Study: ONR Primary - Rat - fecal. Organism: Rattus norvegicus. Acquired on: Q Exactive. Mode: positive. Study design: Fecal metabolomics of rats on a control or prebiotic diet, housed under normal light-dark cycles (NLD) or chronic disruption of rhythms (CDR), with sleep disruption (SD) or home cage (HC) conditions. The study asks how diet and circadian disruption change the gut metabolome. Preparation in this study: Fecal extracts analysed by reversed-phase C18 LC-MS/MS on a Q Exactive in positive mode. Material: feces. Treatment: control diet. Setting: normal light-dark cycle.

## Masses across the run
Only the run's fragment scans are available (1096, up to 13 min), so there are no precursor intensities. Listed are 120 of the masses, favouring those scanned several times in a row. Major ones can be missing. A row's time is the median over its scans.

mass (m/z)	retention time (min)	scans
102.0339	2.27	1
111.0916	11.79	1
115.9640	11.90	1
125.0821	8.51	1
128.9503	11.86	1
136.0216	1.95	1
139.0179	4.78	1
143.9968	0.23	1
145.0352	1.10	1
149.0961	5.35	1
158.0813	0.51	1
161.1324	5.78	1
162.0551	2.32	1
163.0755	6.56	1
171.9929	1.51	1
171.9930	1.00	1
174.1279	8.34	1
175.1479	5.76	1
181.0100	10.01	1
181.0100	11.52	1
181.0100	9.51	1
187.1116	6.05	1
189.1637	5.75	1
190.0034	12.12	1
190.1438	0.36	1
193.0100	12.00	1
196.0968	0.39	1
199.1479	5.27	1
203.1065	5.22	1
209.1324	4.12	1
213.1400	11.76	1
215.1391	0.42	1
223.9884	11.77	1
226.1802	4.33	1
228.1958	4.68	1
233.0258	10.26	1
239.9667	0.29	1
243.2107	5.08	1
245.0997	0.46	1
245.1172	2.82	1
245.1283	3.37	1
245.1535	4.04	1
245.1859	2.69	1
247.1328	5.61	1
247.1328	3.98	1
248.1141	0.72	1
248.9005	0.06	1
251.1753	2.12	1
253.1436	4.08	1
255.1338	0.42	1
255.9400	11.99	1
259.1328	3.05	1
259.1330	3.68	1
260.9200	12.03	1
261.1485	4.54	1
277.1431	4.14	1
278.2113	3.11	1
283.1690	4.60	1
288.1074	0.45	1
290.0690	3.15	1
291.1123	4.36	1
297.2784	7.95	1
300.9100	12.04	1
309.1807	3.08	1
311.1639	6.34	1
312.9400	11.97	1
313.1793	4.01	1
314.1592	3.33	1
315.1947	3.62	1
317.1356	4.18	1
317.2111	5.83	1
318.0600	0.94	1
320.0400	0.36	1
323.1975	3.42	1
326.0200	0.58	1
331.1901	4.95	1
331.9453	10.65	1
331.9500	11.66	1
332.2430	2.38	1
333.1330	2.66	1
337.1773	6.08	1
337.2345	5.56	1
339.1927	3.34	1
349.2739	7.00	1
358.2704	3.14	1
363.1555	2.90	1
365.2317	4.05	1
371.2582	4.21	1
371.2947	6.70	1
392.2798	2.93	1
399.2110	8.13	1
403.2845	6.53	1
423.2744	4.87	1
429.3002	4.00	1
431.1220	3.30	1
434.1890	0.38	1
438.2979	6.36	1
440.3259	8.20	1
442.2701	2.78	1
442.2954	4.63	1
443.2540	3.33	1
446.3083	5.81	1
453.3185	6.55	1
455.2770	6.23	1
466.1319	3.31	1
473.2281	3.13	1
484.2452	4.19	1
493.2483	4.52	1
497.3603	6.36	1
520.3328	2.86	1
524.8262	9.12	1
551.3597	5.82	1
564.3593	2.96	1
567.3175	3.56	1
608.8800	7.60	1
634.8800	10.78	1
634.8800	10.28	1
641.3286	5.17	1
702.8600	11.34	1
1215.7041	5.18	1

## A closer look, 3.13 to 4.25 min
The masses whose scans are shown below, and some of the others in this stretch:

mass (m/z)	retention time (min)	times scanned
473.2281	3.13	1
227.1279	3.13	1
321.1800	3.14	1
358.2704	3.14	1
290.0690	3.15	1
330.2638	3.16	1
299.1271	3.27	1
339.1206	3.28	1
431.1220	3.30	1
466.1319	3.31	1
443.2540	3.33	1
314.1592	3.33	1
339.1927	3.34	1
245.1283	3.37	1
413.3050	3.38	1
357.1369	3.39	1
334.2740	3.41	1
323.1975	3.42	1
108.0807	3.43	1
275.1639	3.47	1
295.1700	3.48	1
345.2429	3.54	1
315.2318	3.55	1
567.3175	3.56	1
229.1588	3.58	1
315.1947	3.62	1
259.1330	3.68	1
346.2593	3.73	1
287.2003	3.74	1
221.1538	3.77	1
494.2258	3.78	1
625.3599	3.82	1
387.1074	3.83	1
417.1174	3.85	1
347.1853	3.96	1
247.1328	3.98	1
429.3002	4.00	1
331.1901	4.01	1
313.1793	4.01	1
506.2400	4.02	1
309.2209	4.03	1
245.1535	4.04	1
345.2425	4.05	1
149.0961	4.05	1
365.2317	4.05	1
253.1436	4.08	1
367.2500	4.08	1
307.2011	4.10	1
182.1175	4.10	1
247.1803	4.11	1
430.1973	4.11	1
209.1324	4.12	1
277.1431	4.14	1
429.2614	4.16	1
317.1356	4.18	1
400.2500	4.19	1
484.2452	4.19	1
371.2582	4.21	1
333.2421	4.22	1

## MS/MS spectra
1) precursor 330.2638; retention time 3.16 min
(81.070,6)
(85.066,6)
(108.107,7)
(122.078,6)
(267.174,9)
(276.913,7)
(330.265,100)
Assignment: Best ion formula, uncertain: C18H36NO4+.

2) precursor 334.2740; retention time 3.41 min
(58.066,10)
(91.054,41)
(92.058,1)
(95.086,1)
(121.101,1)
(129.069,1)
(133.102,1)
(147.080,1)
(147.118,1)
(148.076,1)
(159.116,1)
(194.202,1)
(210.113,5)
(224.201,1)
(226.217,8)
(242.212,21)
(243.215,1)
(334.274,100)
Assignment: Ion C21H36NO2+, likely [M]+ of C21H36NO2; structure open. (p = 0.92).
Annotated peaks:
  m/z 334.274 C21H36NO2+ precursor
  m/z 242.212 C14H28NO2+ loss of C7H8
  m/z 226.217 C14H28NO+
  m/z 91.054 C7H7+
  m/z 58.066 C3H8N+
Ranked candidates for C21H36NO2 [M]+:
  C[N+](C)(CCCCCCCCCCCC(=O)O)Cc1ccccc1 (in silico) 22%
  not listed 78%

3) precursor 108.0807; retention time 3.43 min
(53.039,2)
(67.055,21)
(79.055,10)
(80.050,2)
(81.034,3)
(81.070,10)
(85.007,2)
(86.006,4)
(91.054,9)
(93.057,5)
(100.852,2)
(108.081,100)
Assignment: Ion formula C7H10N+; adduct and structure open. (p = 1.00).
Annotated peaks:
  m/z 108.081 C7H10N+ precursor
  m/z 93.057 C6H7N+•
  m/z 91.054 C7H7+ loss of NH3
  m/z 81.070 C6H9+ loss of HCN
  m/z 80.050 C5H6N+ loss of C2H4
  m/z 79.055 C6H7+ loss of CH3N
  m/z 67.055 C5H7+ loss of C2H3N
  m/z 53.039 C4H5+ loss of C3H5N

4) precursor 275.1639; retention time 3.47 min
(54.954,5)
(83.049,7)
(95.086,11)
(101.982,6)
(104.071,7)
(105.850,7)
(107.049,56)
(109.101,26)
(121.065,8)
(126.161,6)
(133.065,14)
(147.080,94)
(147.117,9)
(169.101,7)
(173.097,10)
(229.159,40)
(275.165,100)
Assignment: Ion formula C17H23O3+; adduct and structure open. (p = 1.00). Class: Prenol lipids.
Annotated peaks:
  m/z 275.165 C17H23O3+ precursor
  m/z 229.159 C16H21O+ loss of CH2O2
  m/z 173.097 C12H13O+
  m/z 169.101 C13H13+
  m/z 147.117 C11H15+
  m/z 147.080 C10H11O+
  m/z 133.065 C9H9O+
  m/z 121.065 C8H9O+
  m/z 109.101 C8H13+
  m/z 107.049 C7H7O+
  m/z 95.086 C7H11+
  m/z 83.049 C5H7O+

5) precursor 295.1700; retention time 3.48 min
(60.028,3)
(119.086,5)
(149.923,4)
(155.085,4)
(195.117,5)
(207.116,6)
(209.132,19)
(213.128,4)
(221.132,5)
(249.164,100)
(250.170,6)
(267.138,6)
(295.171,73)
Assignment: Ion formula C20H23O2+; adduct and structure open. (p = 1.00).
Annotated peaks:
  m/z 295.171 C20H23O2+ precursor
  m/z 267.138 C18H19O2+ loss of C2H4
  m/z 249.164 C19H21+ loss of CH2O2
  m/z 221.132 C17H17+ loss of C3H6O2
  m/z 213.128 C15H17O+ loss of C5H6O
  m/z 209.132 C16H17+ loss of C4H6O2
  m/z 207.116 C16H15+ loss of C4H8O2
  m/z 195.117 C15H15+
  m/z 155.085 C12H11+
  m/z 119.086 C9H11+

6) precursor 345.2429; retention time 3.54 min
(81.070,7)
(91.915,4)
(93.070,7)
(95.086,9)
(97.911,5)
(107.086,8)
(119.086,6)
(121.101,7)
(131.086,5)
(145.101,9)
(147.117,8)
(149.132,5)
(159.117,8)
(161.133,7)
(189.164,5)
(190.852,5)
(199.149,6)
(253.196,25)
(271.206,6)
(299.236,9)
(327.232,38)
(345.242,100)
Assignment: Ion formula C22H33O3+; adduct and structure open. (p = 0.99).
Annotated peaks:
  m/z 345.242 C22H33O3+ precursor
  m/z 327.232 C22H31O2+ loss of H2O
  m/z 299.236 C21H31O+ loss of CH2O2
  m/z 271.206 C19H27O+ loss of C3H6O2
  m/z 253.196 C19H25+ loss of C3H8O3
  m/z 199.149 C15H19+
  m/z 189.164 C14H21+
  m/z 161.133 C12H17+
  m/z 159.117 C12H15+
  m/z 149.132 C11H17+
  m/z 147.117 C11H15+
  m/z 145.101 C11H13+
  m/z 131.086 C10H11+
  m/z 121.101 C9H13+
  m/z 119.086 C9H11+
  m/z 107.086 C8H11+
  m/z 95.086 C7H11+
  m/z 93.070 C7H9+
  m/z 81.070 C6H9+

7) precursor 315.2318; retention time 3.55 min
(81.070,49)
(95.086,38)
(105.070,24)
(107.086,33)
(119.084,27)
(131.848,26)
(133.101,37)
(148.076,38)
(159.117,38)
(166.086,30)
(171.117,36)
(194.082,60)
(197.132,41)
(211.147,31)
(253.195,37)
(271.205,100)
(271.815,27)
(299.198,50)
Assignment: Ion formula C21H31O2+; adduct and structure open. (p = 0.92).
Annotated peaks:
  m/z 271.205 C19H27O+ loss of C2H4O
  m/z 253.195 C19H25+ loss of C2H6O2
  m/z 197.132 C15H17+
  m/z 171.117 C13H15+
  m/z 159.117 C12H15+
  m/z 133.101 C10H13+
  m/z 107.086 C8H11+
  m/z 105.070 C8H9+
  m/z 95.086 C7H11+
  m/z 81.070 C6H9+
Ranked candidates:
  17alpha-hydroxypregnenolone, CC(=O)C1(O)CCC2C3CC=C4CC(O)CCC4(C)C3CCC21C as [M+H-H2O]+ 13%
  16-Dehydropregnenolone, CC(=O)C1=CCC2C3CC=C4CC(O)CCC4(C)C3CCC12C as [M+H]+ 10%
  16alpha-hydroxypregnenolone, CC(=O)C1C(O)CC2C3CC=C4CC(O)CCC4(C)C3CCC21C as [M+H-H2O]+ 4%
  not listed 73%

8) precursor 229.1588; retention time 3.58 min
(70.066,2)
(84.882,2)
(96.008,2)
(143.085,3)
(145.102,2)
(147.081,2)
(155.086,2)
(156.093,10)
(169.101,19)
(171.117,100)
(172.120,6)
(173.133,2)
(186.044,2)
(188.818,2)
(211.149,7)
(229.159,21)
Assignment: Ion formula C16H21O+; adduct and structure open. (p = 1.00).
Annotated peaks:
  m/z 229.159 C16H21O+ precursor
  m/z 211.149 C16H19+ loss of H2O
  m/z 171.117 C13H15+ loss of C3H6O
  m/z 169.101 C13H13+ loss of C3H8O
  m/z 156.093 C12H12+•

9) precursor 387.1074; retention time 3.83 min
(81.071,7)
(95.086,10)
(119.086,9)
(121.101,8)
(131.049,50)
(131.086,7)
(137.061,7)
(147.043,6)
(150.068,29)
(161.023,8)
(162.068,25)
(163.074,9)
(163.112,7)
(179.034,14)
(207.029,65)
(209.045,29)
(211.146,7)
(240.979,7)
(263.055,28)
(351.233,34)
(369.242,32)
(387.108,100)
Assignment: Tentatively Cleomiscosin A, COc1cc(C2Oc3c(OC)cc4ccc(=O)oc4c3OC2CO)ccc1O (C20H18O8, [M+H]+). (p = 0.55).
Annotated peaks:
  m/z 387.108 C20H19O8+ precursor
  m/z 263.055 C13H11O6+
  m/z 209.045 C10H9O5+
  m/z 207.029 C10H7O5+
  m/z 179.034 C9H7O4+
  m/z 162.068 C10H10O2+•
  m/z 161.023 C9H5O3+
  m/z 150.068 C9H10O2+•
  m/z 137.061 C8H9O2+
  m/z 131.086 C10H11+
  m/z 131.049 C9H7O+
  m/z 121.101 C9H13+
  m/z 119.086 C9H11+
  m/z 95.086 C7H11+
  m/z 81.071 C6H9+
Ranked candidates for C20H18O8 [M+H]+:
  Cleomiscosin A, COc1cc(C2Oc3c(OC)cc4ccc(=O)oc4c3OC2CO)ccc1O 55%
  Cleomiscosin B, COc1cc(C2Oc3c(c(OC)cc4ccc(=O)oc34)OC2CO)ccc1O 25%
  COc1cc(O)cc(C2Oc3c(c(OC)cc4ccc(=O)oc34)OC2CO)c1 4%
  not listed 16%

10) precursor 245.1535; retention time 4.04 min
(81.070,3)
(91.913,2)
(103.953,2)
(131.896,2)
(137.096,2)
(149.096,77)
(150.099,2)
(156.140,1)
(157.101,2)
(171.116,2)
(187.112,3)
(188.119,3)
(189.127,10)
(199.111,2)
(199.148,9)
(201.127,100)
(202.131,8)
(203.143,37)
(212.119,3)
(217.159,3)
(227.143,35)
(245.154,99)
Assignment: Ion formula C16H21O2+; adduct and structure open. (p = 1.00). Class: Benzopyrans.
Annotated peaks:
  m/z 245.154 C16H21O2+ precursor
  m/z 227.143 C16H19O+ loss of H2O
  m/z 203.143 C14H19O+ loss of C2H2O
  m/z 201.127 C14H17O+ loss of C2H4O
  m/z 199.148 C15H19+ loss of CH2O2
  m/z 189.127 C13H17O+ loss of C3H4O
  m/z 149.096 C10H13O+ loss of C6H8O

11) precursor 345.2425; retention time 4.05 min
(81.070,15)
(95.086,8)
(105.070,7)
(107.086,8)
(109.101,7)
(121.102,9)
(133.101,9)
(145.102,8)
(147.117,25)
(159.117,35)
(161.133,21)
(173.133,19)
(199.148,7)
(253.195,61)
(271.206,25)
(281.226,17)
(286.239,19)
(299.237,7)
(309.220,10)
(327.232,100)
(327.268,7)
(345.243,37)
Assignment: Ion formula C22H33O3+; adduct and structure open. (p = 1.00).
Annotated peaks:
  m/z 345.243 C22H33O3+ precursor
  m/z 327.232 C22H31O2+ loss of H2O
  m/z 299.237 C21H31O+ loss of CH2O2
  m/z 281.226 C21H29+ loss of CH2O2 + H2O
  m/z 271.206 C19H27O+ loss of C3H6O2
  m/z 253.195 C19H25+ loss of C3H8O3
  m/z 199.148 C15H19+
  m/z 173.133 C13H17+
  m/z 161.133 C12H17+
  m/z 159.117 C12H15+
  m/z 147.117 C11H15+
  m/z 145.102 C11H13+
  m/z 133.101 C10H13+
  m/z 121.102 C9H13+
  m/z 109.101 C8H13+
  m/z 107.086 C8H11+
  m/z 105.070 C8H9+
  m/z 95.086 C7H11+
  m/z 81.070 C6H9+
Ranked candidates:
  Dinorhyocholic acid, CC(C(=O)O)C1CCC2C3C(O)C(O)C4CC(O)CCC4(C)C3CCC12C as [M+H-2H2O]+ 17%
  CC1C(=O)OC2CC3C4CCC5CC6OC6CC5(C)C4CCC3(C)C21 as [M+H]+ 9%
  CC1C(=O)OC2CC3C4CCC5CC(O)C(O)CC5(C)C4CCC3(C)C21 as [M+H-H2O]+ 7%
  CC(C(=O)O)C1CCC2C3CC(=O)C45CC4CCC5(C)C3CCC12C as [M+H]+ 4%
  CC1C(=O)OC2CC3C4CCC5CC(=O)CCC5(C)C4CCC3(C)C21 as [M+H]+ 4%
  not listed 59%

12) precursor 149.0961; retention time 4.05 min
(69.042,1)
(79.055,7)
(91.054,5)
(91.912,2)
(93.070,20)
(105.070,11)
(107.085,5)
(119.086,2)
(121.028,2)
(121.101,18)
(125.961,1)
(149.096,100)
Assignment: Ion formula C10H13O+; adduct and structure open. (p = 1.00).
Annotated peaks:
  m/z 149.096 C10H13O+ precursor
  m/z 121.101 C9H13+ loss of CO
  m/z 119.086 C9H11+ loss of CH2O
  m/z 107.085 C8H11+ loss of C2H2O
  m/z 105.070 C8H9+ loss of C2H4O
  m/z 93.070 C7H9+ loss of C3H4O
  m/z 91.054 C7H7+ loss of C3H6O
  m/z 79.055 C6H7+ loss of C4H6O

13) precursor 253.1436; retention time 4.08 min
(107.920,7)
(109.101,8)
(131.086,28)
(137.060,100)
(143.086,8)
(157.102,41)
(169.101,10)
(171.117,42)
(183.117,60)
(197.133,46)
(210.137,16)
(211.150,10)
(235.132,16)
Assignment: Ion C14H21O4+, likely [M+H]+ of C14H20O4; structure open. (p = 0.91).
Annotated peaks:
  m/z 235.132 C14H19O3+ loss of H2O
  m/z 171.117 C13H15+
  m/z 169.101 C13H13+
  m/z 157.102 C12H13+
  m/z 143.086 C11H11+
  m/z 137.060 C8H9O2+
  m/z 131.086 C10H11+
  m/z 109.101 C8H13+
Ranked candidates for C14H20O4 [M+H]+:
  7-(3-hydroxy-5-methoxyphenyl)heptanoic acid, COc1cc(O)cc(CCCCCCC(=O)O)c1 7%
  COc1cc(CCCCCCC(=O)O)ccc1O (in silico) 6%
  not listed 87%

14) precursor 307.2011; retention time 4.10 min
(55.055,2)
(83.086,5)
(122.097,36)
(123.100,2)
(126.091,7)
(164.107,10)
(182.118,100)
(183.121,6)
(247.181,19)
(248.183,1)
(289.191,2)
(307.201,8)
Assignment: Best ion formula, uncertain: C17H27N2O3+. (p = 0.51).
Annotated peaks:
  m/z 307.201 C17H27N2O3+ precursor
  m/z 247.181 C15H23N2O+ loss of C2H4O2
  m/z 182.118 C10H16NO2+
  m/z 164.107 C10H14NO+
  m/z 126.091 C7H12NO+
  m/z 122.097 C8H12N+
  m/z 83.086 C6H11+

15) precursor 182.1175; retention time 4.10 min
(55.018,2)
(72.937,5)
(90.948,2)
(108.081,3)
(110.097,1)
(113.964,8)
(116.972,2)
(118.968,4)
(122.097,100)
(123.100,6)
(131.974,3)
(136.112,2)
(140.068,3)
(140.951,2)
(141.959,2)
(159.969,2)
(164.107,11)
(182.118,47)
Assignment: Ion C10H16NO2+, likely [M+H]+ of C10H15NO2; structure open. (p = 0.98).
Annotated peaks:
  m/z 182.118 C10H16NO2+ precursor
  m/z 164.107 C10H14NO+ loss of H2O
  m/z 122.097 C8H12N+ loss of C2H4O2

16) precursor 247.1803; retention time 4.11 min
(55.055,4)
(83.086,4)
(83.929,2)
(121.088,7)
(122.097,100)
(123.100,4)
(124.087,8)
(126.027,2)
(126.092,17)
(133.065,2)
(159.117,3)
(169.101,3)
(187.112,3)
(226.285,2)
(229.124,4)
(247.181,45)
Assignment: Ion formula C15H23N2O+; adduct and structure open. (p = 0.98).
Annotated peaks:
  m/z 247.181 C15H23N2O+ precursor
  m/z 126.092 C7H12NO+
  m/z 122.097 C8H12N+
  m/z 83.086 C6H11+

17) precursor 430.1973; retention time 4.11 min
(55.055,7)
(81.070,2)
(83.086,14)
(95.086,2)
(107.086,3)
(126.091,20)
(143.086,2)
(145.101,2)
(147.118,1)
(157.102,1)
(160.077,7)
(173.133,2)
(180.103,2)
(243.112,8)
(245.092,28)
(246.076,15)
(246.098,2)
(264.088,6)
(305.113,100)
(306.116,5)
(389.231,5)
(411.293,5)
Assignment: Best ion formula, uncertain: C22H28N3O6+. (p = 0.57).
Annotated peaks:
  m/z 305.113 C15H17N2O5+
  m/z 264.088 C13H14NO5+
  m/z 246.076 C13H12NO4+
  m/z 245.092 C13H13N2O3+
  m/z 243.112 C14H15N2O2+
  m/z 160.077 C10H10NO+
  m/z 126.091 C7H12NO+
  m/z 83.086 C6H11+
  m/z 55.055 C4H7+

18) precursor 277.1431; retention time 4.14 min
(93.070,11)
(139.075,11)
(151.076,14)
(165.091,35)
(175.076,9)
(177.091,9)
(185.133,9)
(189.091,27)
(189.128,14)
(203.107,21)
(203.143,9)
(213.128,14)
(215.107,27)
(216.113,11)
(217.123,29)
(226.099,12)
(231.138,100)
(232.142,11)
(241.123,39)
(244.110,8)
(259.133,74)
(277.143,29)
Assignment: Ion C16H21O4+, likely [M+H]+ of C16H20O4; structure open. (p = 0.85).
Annotated peaks:
  m/z 277.143 C16H21O4+ precursor
  m/z 259.133 C16H19O3+ loss of H2O
  m/z 241.123 C16H17O2+ loss of 2 H2O
  m/z 231.138 C15H19O2+ loss of CH2O2
  m/z 226.099 C15H14O2+•
  m/z 217.123 C14H17O2+ loss of C2H4O2
  m/z 215.107 C14H15O2+ loss of C2H6O2
  m/z 213.128 C15H17O+ loss of CH2O2 + H2O
  m/z 203.143 C14H19O+ loss of C2H2O3
  m/z 203.107 C13H15O2+ loss of C3H6O2
  m/z 189.128 C13H17O+ loss of C3H4O3
  m/z 189.091 C12H13O2+ loss of C4H8O2
  m/z 185.133 C14H17+ loss of C2H4O4
  m/z 177.091 C11H13O2+
  m/z 175.076 C11H11O2+
  m/z 165.091 C10H13O2+
  m/z 151.076 C9H11O2+
  m/z 139.075 C8H11O2+
  m/z 93.070 C7H9+
Ranked candidates:
  CC1=C(C)C(=O)C(CCC2(C)CCC(=O)O2)=C(C)C1=O as [M+H]+ 21%
  CC(=CCC1=C(C)C(=O)C(C)=C(C)C1=O)CCC(=O)O as [M+H]+ 16%
  Tocopheronic acid, CC1=C(C)C(=O)C(CCC(C)(O)CCC(=O)O)=C(C)C1=O as [M+H-H2O]+ 7%
  not listed 56%

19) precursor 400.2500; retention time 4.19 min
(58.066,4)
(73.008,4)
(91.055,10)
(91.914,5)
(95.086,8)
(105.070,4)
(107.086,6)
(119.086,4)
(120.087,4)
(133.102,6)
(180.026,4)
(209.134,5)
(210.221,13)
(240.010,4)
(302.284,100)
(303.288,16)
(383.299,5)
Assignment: Candidate ion formulas, none certain: C21H38NO4S+ 0.10. Small ions: 107.086 C8H11+, 95.086 C7H11+, 91.055 C7H7+.

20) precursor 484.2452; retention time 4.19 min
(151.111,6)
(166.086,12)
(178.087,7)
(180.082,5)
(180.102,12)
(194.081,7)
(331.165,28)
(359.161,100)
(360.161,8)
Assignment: Ion C26H34N3O6+, likely [M+H]+ of C26H33N3O6; structure open. (p = 0.91).
Annotated peaks:
  m/z 360.161 C23H22NO3+
  m/z 359.161 C19H23N2O5+
  m/z 331.165 C18H23N2O4+
  m/z 194.081 C10H12NO3+
  m/z 180.102 C10H14NO2+
  m/z 180.082 C13H10N+
  m/z 178.087 C10H12NO2+
  m/z 166.086 C9H12NO2+
  m/z 151.111 C10H15O+

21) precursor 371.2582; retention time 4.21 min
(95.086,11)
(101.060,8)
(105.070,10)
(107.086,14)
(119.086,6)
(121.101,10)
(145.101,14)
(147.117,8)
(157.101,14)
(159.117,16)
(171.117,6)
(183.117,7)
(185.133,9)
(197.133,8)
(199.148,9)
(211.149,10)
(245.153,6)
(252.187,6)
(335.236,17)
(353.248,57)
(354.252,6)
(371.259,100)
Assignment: Ion formula C24H35O3+; adduct and structure open. (p = 1.00). Class: Steroids and steroid derivatives.
Annotated peaks:
  m/z 371.259 C24H35O3+ precursor
  m/z 353.248 C24H33O2+ loss of H2O
  m/z 335.236 C24H31O+ loss of 2 H2O
  m/z 252.187 C19H24+•
  m/z 245.153 C16H21O2+
  m/z 211.149 C16H19+
  m/z 199.148 C15H19+
  m/z 197.133 C15H17+
  m/z 185.133 C14H17+
  m/z 183.117 C14H15+
  m/z 171.117 C13H15+
  m/z 159.117 C12H15+
  m/z 157.101 C12H13+
  m/z 147.117 C11H15+
  m/z 145.101 C11H13+
  m/z 121.101 C9H13+
  m/z 119.086 C9H11+
  m/z 107.086 C8H11+
  m/z 105.070 C8H9+
  m/z 101.060 C5H9O2+
  m/z 95.086 C7H11+

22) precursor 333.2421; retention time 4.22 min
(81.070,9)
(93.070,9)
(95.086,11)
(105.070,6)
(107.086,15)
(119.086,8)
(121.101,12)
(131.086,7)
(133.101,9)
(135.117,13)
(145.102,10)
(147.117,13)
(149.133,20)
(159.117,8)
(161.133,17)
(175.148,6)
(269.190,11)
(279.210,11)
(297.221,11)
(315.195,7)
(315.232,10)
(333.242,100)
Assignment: Ion C21H33O3+, likely [M+H]+ of C21H32O3; structure open. (p = 0.93). Class: Steroids and steroid derivatives.
Annotated peaks:
  m/z 333.242 C21H33O3+ precursor
  m/z 315.232 C21H31O2+ loss of H2O
  m/z 297.221 C21H29O+ loss of 2 H2O
  m/z 279.210 C21H27+ loss of 3 H2O
  m/z 269.190 C19H25O+
  m/z 175.148 C13H19+
  m/z 161.133 C12H17+
  m/z 159.117 C12H15+
  m/z 149.133 C11H17+
  m/z 147.117 C11H15+
  m/z 145.102 C11H13+
  m/z 135.117 C10H15+
  m/z 133.101 C10H13+
  m/z 131.086 C10H11+
  m/z 121.101 C9H13+
  m/z 119.086 C9H11+
  m/z 107.086 C8H11+
  m/z 105.070 C8H9+
  m/z 95.086 C7H11+
  m/z 93.070 C7H9+
  m/z 81.070 C6H9+
Ranked candidates for C21H32O3 [M+H]+:
  CC12CCC(O)CC1CCC1C2CCC2(C)C(=CC=O)CCC12O 9%
  CC12CCC3C(CCC4CC(O)CCC43C)C1CC=C2C(=O)CO (in silico) 7%
  CC(=O)C1=CC(O)C2C3CCC4CC(O)CCC4(C)C3CCC12C 6%
  Alfaxalone, CC(=O)C1CCC2C3CCC4CC(O)CCC4(C)C3C(=O)CC12C 6%
  CC(=O)C12OC1CC1C3CCC4CC(O)CCC4(C)C3CCC12C 3%
  not listed 69%

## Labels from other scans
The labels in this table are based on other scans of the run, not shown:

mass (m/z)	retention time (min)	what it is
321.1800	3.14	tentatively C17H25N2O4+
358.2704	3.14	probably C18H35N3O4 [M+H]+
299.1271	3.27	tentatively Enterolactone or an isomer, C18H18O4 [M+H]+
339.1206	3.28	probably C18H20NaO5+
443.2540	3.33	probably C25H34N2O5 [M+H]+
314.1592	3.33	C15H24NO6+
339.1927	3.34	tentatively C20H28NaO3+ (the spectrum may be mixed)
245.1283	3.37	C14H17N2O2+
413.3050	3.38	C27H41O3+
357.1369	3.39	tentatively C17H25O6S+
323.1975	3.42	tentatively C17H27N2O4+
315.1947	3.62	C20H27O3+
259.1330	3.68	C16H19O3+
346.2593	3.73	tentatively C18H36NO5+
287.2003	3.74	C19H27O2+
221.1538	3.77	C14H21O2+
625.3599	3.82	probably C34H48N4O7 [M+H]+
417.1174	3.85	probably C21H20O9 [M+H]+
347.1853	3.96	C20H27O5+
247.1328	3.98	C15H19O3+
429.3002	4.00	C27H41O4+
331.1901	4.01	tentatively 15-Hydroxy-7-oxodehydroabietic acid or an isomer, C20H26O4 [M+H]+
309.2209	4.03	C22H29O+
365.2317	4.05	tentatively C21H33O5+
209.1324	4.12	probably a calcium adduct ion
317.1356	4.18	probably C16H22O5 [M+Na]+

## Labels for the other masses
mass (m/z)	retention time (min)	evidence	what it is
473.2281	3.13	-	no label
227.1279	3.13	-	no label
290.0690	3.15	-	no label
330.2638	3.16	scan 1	tentatively C18H36NO4+
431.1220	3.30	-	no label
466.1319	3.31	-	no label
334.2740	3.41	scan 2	probably C21H36NO2 [M]+
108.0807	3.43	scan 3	C7H10N+
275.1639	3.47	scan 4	C17H23O3+
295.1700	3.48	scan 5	C20H23O2+
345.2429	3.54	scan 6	C22H33O3+
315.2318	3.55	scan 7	C21H31O2+
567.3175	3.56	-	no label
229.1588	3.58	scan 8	C16H21O+
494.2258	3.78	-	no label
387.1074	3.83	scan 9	tentatively Cleomiscosin A, C20H18O8 [M+H]+
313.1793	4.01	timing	probably [M+H-H2O]+ of the molecule that gives 331.1901 (tentatively 15-Hydroxy-7-oxodehydroabietic acid or an isomer)
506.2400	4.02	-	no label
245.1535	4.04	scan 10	C16H21O2+
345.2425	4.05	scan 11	C22H33O3+
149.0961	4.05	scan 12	C10H13O+
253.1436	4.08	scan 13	probably C14H20O4 [M+H]+
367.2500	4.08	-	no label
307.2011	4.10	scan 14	tentatively C17H27N2O3+
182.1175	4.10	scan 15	probably C10H15NO2 [M+H]+
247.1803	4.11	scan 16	C15H23N2O+
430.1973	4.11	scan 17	tentatively C22H28N3O6+
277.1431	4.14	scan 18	probably C16H20O4 [M+H]+
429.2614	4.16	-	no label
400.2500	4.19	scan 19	no label
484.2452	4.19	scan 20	probably C26H33N3O6 [M+H]+
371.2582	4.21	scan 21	C24H35O3+
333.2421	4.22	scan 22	probably C21H32O3 [M+H]+

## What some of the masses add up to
- At 4.01 min, 2 masses probably come from one molecule, tentatively 15-Hydroxy-7-oxodehydroabietic acid or an isomer (C20H26O4): 331.1901 [M+H]+ and 313.1793 [M+H-H2O]+.